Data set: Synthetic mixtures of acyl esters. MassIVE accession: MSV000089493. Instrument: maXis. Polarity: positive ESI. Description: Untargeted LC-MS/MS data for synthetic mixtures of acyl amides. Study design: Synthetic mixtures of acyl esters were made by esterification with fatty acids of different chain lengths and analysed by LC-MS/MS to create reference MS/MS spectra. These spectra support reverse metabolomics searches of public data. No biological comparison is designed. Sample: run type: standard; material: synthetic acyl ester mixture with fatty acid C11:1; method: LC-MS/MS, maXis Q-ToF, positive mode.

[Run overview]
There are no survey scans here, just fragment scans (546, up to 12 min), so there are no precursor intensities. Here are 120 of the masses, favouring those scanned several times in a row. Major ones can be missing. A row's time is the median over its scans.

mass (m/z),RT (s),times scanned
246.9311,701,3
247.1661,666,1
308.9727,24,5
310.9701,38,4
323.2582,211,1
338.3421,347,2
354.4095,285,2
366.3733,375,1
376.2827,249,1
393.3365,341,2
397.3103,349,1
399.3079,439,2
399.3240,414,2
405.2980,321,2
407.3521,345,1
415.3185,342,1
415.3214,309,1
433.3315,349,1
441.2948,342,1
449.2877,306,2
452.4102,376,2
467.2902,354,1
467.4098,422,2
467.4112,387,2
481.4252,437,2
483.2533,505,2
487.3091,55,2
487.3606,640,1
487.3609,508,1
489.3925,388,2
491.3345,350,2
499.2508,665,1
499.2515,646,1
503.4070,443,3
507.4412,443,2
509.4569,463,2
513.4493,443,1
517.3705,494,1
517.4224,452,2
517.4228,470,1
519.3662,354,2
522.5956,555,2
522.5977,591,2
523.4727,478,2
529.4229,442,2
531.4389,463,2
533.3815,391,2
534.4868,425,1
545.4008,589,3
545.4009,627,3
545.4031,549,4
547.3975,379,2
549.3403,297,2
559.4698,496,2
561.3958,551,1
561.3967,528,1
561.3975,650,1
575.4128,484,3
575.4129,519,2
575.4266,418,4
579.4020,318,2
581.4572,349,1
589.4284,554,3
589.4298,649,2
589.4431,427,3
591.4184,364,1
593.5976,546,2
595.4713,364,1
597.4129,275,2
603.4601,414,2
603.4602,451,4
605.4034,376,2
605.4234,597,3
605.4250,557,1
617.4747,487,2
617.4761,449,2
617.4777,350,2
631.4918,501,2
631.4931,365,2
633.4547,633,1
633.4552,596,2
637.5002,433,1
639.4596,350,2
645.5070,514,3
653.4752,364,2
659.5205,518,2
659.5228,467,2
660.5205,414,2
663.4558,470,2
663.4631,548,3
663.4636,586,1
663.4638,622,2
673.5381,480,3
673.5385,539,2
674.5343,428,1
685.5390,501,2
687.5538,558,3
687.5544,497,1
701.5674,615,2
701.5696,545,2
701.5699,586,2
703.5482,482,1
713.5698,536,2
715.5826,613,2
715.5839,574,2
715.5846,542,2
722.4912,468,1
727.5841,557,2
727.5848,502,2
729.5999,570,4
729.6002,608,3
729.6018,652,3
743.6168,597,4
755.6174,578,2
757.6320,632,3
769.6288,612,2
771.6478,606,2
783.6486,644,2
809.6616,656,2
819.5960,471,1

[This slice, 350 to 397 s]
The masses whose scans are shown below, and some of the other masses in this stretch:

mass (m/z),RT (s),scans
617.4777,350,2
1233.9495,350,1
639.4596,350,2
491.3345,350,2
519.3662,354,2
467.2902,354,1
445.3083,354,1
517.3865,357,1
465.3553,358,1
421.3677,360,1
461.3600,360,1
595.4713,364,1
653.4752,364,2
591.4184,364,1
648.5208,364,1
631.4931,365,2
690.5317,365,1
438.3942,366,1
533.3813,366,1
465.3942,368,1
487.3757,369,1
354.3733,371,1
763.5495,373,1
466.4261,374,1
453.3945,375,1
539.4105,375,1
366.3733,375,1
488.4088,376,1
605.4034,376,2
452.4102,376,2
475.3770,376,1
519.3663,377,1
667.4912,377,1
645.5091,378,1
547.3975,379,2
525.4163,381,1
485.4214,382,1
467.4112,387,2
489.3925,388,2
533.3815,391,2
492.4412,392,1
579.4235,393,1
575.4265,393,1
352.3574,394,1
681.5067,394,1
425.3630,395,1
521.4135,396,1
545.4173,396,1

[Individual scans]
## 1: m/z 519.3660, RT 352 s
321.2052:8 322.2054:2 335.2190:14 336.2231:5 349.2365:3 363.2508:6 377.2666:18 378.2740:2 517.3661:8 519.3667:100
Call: Ion formula probably C29H52NaO6+. This ion alone may not settle the call. (p = 0.77).
Assigned peaks: m/z 519.3667 C29H52NaO6+ (precursor); m/z 377.2666 C23H37O4+; m/z 349.2365 C21H33O4+; m/z 335.2190 C18H32NaO4+; m/z 321.2052 C19H29O4+

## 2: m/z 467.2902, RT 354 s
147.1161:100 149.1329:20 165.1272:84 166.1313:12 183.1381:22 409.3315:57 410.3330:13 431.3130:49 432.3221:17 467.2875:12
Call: Neutral losses: HCl to 431.3130. Small ions: 165.1272 C11H17O+, 147.1161 C11H15+.

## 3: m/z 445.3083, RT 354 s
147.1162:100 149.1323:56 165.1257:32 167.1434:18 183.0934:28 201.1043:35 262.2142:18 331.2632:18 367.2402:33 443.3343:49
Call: Small ions: 149.1323 C11H17+, 147.1162 C11H15+.

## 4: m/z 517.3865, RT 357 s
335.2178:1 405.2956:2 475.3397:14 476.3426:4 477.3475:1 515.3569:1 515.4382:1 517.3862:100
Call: C30H54NaO5+; most likely C30H54O5 as [M+Na]+. No structure assigned. This ion alone may not settle the call. (p = 0.78).
Assigned peaks: m/z 517.3862 C30H54NaO5+ (precursor); m/z 475.3397 C27H48NaO5+ (loss of C3H6); m/z 405.2956 C23H42NaO4+; m/z 335.2178 C18H32NaO4+

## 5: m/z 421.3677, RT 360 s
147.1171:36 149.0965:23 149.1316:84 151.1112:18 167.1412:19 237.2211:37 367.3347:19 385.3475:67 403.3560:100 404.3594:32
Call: The ion is C27H49O3+. (p = 1.00).
Assigned peaks: m/z 403.3560 C27H47O2+ (loss of H2O); m/z 367.3347 C27H43+ (loss of 3 H2O); m/z 237.2211 C16H29O+; m/z 151.1112 C10H15O+; m/z 149.1316 C11H17+; m/z 149.0965 C10H13O+; m/z 147.1171 C11H15+
Chance of each structure: Cholestane-3,5,6-triol, CC(C)CCCC(C)C1CCC2C3CC(O)C4(O)CC(O)CCC4(C)C3CCC12C as [M+H]+: 0.28; 3-undec-10-enoyloxyhexadecanoic acid, C=CCCCCCCCCC(=O)OC(CCCCCCCCCCCCC)CC(=O)O as [M+H-H2O]+: 0.06; something else: 0.66

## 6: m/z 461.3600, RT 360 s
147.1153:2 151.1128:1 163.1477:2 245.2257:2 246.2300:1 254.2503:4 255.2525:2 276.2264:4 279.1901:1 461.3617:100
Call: The ion is C27H50NaO4+. This ion alone may not settle the call.

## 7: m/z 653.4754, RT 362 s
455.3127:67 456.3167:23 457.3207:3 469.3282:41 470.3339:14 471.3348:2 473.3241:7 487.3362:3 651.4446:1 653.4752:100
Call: Likely CCCCC=CCCCCCCCCC(=O)OC1CCC2(C)C(C1)CC(O)C1C2CC(O)C2(C)C(C(C)CCC(=O)O)CCC12 or a close isomer (C39H66O6, [M+Na]+). (p = 0.70). Class: Steroids and steroid derivatives. This ion alone may not settle the call.
Assigned peaks: m/z 653.4752 C39H66NaO6+ (precursor); m/z 473.3241 C29H45O5+; m/z 469.3282 C28H46NaO4+; m/z 455.3127 C27H44NaO4+

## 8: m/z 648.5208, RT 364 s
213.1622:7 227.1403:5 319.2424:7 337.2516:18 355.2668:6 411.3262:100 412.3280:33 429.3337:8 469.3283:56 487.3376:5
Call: Elutes with scan 7, and the two masses fit one molecule, C39H66O6, as [M+Na]+ there and [M+NH4]+ here. So this ion is probably C39H70NO6+.

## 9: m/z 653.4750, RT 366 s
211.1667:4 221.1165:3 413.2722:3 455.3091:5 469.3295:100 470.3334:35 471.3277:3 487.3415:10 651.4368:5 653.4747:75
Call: Likely CCCCC=CCCCCCCCCC(=O)OC1CCC2(C)C(C1)CC(O)C1C2CC(O)C2(C)C(C(C)CCC(=O)O)CCC12 or a close isomer (C39H66O6, [M+Na]+). (p = 0.70). Class: Steroids and steroid derivatives. This ion alone may not settle the call.
Assigned peaks: m/z 653.4747 C39H66NaO6+ (precursor); m/z 487.3415 C30H47O5+; m/z 469.3295 C30H45O4+; m/z 211.1667 C11H24NaO2+

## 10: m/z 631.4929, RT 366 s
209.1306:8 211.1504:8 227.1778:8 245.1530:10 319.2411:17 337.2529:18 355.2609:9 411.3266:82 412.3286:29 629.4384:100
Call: Appears at about the same time as scan 7, and together they fit one molecule, C39H66O6, as [M+Na]+ there and [M+H]+ here. So this ion is probably C39H67O6+.

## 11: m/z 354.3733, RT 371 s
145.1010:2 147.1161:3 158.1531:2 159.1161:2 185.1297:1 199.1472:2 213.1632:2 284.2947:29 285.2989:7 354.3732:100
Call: C23H48NO+; most likely C23H47NO as [M+H]+. No structure assigned. (p = 0.94). Class: Fatty Acyls.
Assigned peaks: m/z 354.3732 C23H48NO+ (precursor); m/z 284.2947 C18H38NO+ (loss of C5H10); m/z 158.1531 C9H20NO+
Chance of each structure for C23H47NO [M+H]+: amylamine-C18:0, CCCCCCCCCCCCCCCCCC(=O)NCCCCC: 0.05; CCCCCNC(=O)CCCCCCCCCCCCCCC(C)C (in silico): 0.04; N-(3-methylbutyl)octadecanamide, CCCCCCCCCCCCCCCCCC(=O)NCCC(C)C: 0.04; CCCCCCCCCCCCCCCCCC(=O)NCC(C)CC (in silico): 0.03; something else: 0.84

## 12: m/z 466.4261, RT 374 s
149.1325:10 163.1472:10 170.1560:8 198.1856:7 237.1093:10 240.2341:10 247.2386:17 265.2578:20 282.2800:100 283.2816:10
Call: The ion is C29H56NO3+. A better scan would help confirm this.

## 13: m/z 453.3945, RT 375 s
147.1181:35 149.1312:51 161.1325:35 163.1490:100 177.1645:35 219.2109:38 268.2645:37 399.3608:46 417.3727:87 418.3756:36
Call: C28H53O4+; most likely C28H52O4 as [M+H]+. No structure assigned. (p = 0.92). Class: Fatty Acyls. A better scan would help confirm this.
Assigned peaks: m/z 417.3727 C28H49O2+ (loss of 2 H2O); m/z 399.3608 C28H47O+ (loss of 3 H2O); m/z 219.2109 C16H27+; m/z 161.1325 C12H17+; m/z 149.1312 C11H17+

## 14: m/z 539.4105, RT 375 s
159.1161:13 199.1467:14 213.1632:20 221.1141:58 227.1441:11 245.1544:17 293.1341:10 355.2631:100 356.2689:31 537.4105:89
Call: Ion formula probably C35H55O4+. A better scan would help confirm this.

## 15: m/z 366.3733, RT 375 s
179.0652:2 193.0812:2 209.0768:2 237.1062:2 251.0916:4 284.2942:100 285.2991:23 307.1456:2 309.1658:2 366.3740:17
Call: The ion is C24H48NO+. (p = 0.93).
Assigned peaks: m/z 366.3740 C24H48NO+ (precursor); m/z 284.2942 C18H38NO+ (loss of C6H10)

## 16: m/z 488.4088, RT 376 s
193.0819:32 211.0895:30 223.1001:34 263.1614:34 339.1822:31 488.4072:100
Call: Ion formula probably C29H55NNaO3+. This ion alone may not settle the call.

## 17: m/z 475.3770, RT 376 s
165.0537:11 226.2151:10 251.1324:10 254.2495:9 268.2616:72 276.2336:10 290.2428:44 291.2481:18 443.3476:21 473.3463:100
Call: Appears at about the same time as scan 13, and the two masses fit one molecule, C28H52O4, as [M+H]+ there and [M+Na]+ here. That would make the ion C28H52NaO4+.

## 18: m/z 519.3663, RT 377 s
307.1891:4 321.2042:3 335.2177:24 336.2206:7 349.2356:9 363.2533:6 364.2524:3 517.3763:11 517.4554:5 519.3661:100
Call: C29H52NaO6+; most likely C29H52O6 as [M+Na]+. No structure assigned. A better scan would help confirm this. (p = 0.86).
Assigned peaks: m/z 519.3661 C29H52NaO6+ (precursor); m/z 349.2356 C21H33O4+; m/z 335.2177 C18H32NaO4+; m/z 307.1891 C18H27O4+

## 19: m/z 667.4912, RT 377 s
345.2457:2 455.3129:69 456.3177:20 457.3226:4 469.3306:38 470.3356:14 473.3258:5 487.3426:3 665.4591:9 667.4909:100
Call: Ion formula probably C40H68NaO6+.
Assigned peaks: m/z 667.4909 C40H68NaO6+ (precursor); m/z 473.3258 C29H45O5+; m/z 469.3306 C30H45O4+; m/z 455.3129 C27H44NaO4+

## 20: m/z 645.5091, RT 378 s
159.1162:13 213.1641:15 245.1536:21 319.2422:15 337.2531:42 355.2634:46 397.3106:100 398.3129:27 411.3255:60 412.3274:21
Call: The ion is C40H69O6+.

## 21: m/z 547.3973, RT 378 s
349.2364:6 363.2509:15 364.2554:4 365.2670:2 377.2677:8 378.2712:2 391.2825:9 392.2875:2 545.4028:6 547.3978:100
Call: Ion formula probably C31H56NaO6+. This ion alone may not settle the call.

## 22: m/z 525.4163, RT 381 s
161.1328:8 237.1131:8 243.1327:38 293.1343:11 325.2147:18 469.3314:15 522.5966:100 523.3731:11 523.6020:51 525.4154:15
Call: Ion formula probably C31H57O6+. A better scan would help confirm this. Much of the strong signal is not assigned to this ion.

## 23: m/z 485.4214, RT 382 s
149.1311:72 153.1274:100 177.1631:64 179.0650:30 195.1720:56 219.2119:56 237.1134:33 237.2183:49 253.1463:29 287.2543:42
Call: Ion formula probably C29H57O5+. A better scan would help confirm this. Much of the strong signal is not assigned to this ion.

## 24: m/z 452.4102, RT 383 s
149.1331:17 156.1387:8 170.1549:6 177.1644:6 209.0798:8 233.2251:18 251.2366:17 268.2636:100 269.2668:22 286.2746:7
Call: Ion formula probably C28H54NO3+. (p = 0.76).
Assigned peaks: m/z 268.2636 C17H34NO+; m/z 251.2366 C17H31O+; m/z 233.2251 C17H29+; m/z 156.1387 C9H18NO+; m/z 149.1331 C11H17+

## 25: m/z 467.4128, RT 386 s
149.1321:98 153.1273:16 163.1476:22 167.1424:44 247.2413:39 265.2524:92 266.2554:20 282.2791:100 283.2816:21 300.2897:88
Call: Small ions: 167.1424 C11H19O+, 163.1476 C12H19+, 153.1273 C10H17O+, 149.1321 C11H17+.

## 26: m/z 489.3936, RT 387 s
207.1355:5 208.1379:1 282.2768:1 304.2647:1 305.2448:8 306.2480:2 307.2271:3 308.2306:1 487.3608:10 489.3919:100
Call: The ion is C31H53O4+. A better scan would help confirm this.

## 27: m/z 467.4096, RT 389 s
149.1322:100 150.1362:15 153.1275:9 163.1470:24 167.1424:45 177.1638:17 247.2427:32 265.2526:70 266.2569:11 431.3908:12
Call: 3-hydroxy undecanoic acid-C18:1, CCCCCCCCC=CCCCCCCCC(=O)OC(CCCCCCCC)CC(=O)O or a close isomer (C29H54O4, [M+H]+). (p = 0.92). Class: Fatty Acyls.
Assigned peaks: m/z 265.2526 C18H33O+; m/z 177.1638 C13H21+; m/z 167.1424 C11H19O+; m/z 163.1470 C12H19+; m/z 153.1275 C10H17O+; m/z 149.1322 C11H17+
Chance of each structure for C29H54O4 [M+H]+: 3-hydroxy undecanoic acid-C18:1, CCCCCCCCC=CCCCCCCCC(=O)OC(CCCCCCCC)CC(=O)O: 0.19; 7-[(Z)-octadec-9-enoyl]oxyundecanoic acid, CCCCCCCCC=CCCCCCCCC(=O)OC(CCCC)CCCCCC(=O)O: 0.06; CCCCCCCCC=CCCCCCCCC(=O)OC(CCCCCC)CCCC(=O)O (in silico): 0.03; something else: 0.72

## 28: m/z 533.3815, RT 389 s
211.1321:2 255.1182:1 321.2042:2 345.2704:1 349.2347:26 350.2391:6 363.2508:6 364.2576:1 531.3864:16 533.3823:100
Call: Ion formula probably C30H54NaO6+. A better scan would help confirm this.

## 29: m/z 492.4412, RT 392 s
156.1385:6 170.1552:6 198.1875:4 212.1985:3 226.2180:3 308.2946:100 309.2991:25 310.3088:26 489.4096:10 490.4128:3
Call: Ion formula probably C31H58NO3+. (p = 0.77).
Assigned peaks: m/z 310.3088 C20H40NO+; m/z 308.2946 C20H38NO+; m/z 156.1385 C9H18NO+

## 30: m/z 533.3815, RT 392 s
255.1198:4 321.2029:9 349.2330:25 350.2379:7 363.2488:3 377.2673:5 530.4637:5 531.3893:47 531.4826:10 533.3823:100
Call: Ion formula probably C30H54NaO6+. A better scan would help confirm this.

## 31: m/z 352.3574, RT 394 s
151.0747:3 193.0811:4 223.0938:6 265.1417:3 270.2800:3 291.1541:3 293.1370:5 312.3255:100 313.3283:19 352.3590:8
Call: The ion is C23H46NO+. A better scan would help confirm this. (p = 0.90).
Assigned peaks: m/z 352.3590 C23H46NO+ (precursor); m/z 312.3255 C20H42NO+ (loss of C3H4)

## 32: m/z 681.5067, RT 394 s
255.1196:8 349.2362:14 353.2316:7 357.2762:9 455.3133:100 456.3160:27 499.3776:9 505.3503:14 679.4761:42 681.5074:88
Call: C41H70NaO6+; most likely C41H70O6 as [M+Na]+. No structure assigned. (p = 0.82). Class: Steroids and steroid derivatives. This ion alone may not settle the call.
Assigned peaks: m/z 681.5074 C41H70NaO6+ (precursor); m/z 505.3503 C30H49O6+; m/z 499.3776 C32H51O4+; m/z 357.2762 C22H38NaO2+; m/z 353.2316 C20H33O5+; m/z 349.2362 C21H33O4+; m/z 255.1196 C11H20NaO5+

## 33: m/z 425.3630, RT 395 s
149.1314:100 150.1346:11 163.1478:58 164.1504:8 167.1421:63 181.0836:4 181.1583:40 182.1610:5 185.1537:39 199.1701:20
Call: C26H49O4+; most likely C26H48O4 as [M+H]+. No structure assigned. (p = 0.98).
Assigned peaks: m/z 185.1537 C11H21O2+; m/z 181.1583 C12H21O+; m/z 167.1421 C11H19O+; m/z 163.1478 C12H19+; m/z 149.1314 C11H17+

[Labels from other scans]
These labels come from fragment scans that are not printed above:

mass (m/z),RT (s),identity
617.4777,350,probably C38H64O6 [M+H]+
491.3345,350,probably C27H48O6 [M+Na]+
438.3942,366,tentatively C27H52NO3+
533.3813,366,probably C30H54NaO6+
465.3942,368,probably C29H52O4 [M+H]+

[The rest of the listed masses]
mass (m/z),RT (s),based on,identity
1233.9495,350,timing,probably [2M+H]+ of the molecule that gives 617.4777 (C38H64O6)
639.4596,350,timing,probably [M+Na]+ of the molecule that gives 617.4777 (C38H64O6)
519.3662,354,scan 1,tentatively C29H52NaO6+
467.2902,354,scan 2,not assigned
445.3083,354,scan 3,not assigned
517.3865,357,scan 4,probably C30H54O5 [M+Na]+
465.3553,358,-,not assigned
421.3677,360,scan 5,C27H49O3+
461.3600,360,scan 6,probably C27H50NaO4+
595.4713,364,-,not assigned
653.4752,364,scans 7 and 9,"likely CCCCC=CCCCCCCCCC(=O)OC1CCC2(C)C(C1)CC(O)C1C2CC(O)C2(C)C(C(C)CCC(=O)O)CCC12 or an isomer, C39H66O6 [M+Na]+"
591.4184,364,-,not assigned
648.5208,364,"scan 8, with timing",probably [M+NH4]+ of the molecule that gives 653.4752 (C39H66O6)
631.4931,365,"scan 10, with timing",probably [M+H]+ of the molecule that gives 653.4752 (C39H66O6)
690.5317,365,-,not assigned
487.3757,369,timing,probably [M+Na]+ of the molecule that gives 465.3942 (C29H52O4)
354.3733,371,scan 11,probably C23H47NO [M+H]+
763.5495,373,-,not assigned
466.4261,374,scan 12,probably C29H56NO3+
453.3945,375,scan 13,probably C28H52O4 [M+H]+
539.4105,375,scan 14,tentatively C35H55O4+
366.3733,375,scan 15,C24H48NO+
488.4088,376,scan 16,tentatively C29H55NNaO3+
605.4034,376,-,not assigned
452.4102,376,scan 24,tentatively C28H54NO3+
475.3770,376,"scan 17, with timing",probably [M+Na]+ of the molecule that gives 453.3945 (C28H52O4)
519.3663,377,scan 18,probably C29H52O6 [M+Na]+
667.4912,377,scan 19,tentatively C40H68NaO6+
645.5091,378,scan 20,probably C40H69O6+
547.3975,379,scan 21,tentatively C31H56NaO6+
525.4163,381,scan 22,tentatively C31H57O6+ (the spectrum may be mixed)
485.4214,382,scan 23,tentatively C29H57O5+ (the spectrum may be mixed)
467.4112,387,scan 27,"3-hydroxy undecanoic acid-C18:1 or an isomer, C29H54O4 [M+H]+"
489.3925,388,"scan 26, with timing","probably C31H53O4+, though it may just be [M+Na]+ of the molecule that gives 467.4112 (3-hydroxy undecanoic acid-C18:1 or an isomer)"
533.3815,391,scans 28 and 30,tentatively C30H54NaO6+
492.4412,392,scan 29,tentatively C31H58NO3+
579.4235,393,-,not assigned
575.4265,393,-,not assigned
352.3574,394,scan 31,probably C23H46NO+
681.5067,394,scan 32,probably C41H70O6 [M+Na]+
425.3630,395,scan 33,probably C26H48O4 [M+H]+
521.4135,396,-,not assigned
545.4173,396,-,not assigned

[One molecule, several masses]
- At 350 s, 3 masses probably come from one molecule, C38H64O6: 617.4777 [M+H]+, 639.4596 [M+Na]+ and 1233.9495 [2M+H]+.
- At 364 s, 3 masses probably come from one molecule, likely CCCCC=CCCCCCCCCC(=O)OC1CCC2(C)C(C1)CC(O)C1C2CC(O)C2(C)C(C(C)CCC(=O)O)CCC12 or an isomer (C39H66O6): 653.4752 [M+Na]+, 631.4931 [M+H]+ and 648.5208 [M+NH4]+.
- At 368 s, 2 masses probably come from one molecule, C29H52O4: 465.3942 [M+H]+ and 487.3757 [M+Na]+.
- At 375 s, 2 masses probably come from one molecule, C28H52O4: 453.3945 [M+H]+ and 475.3770 [M+Na]+.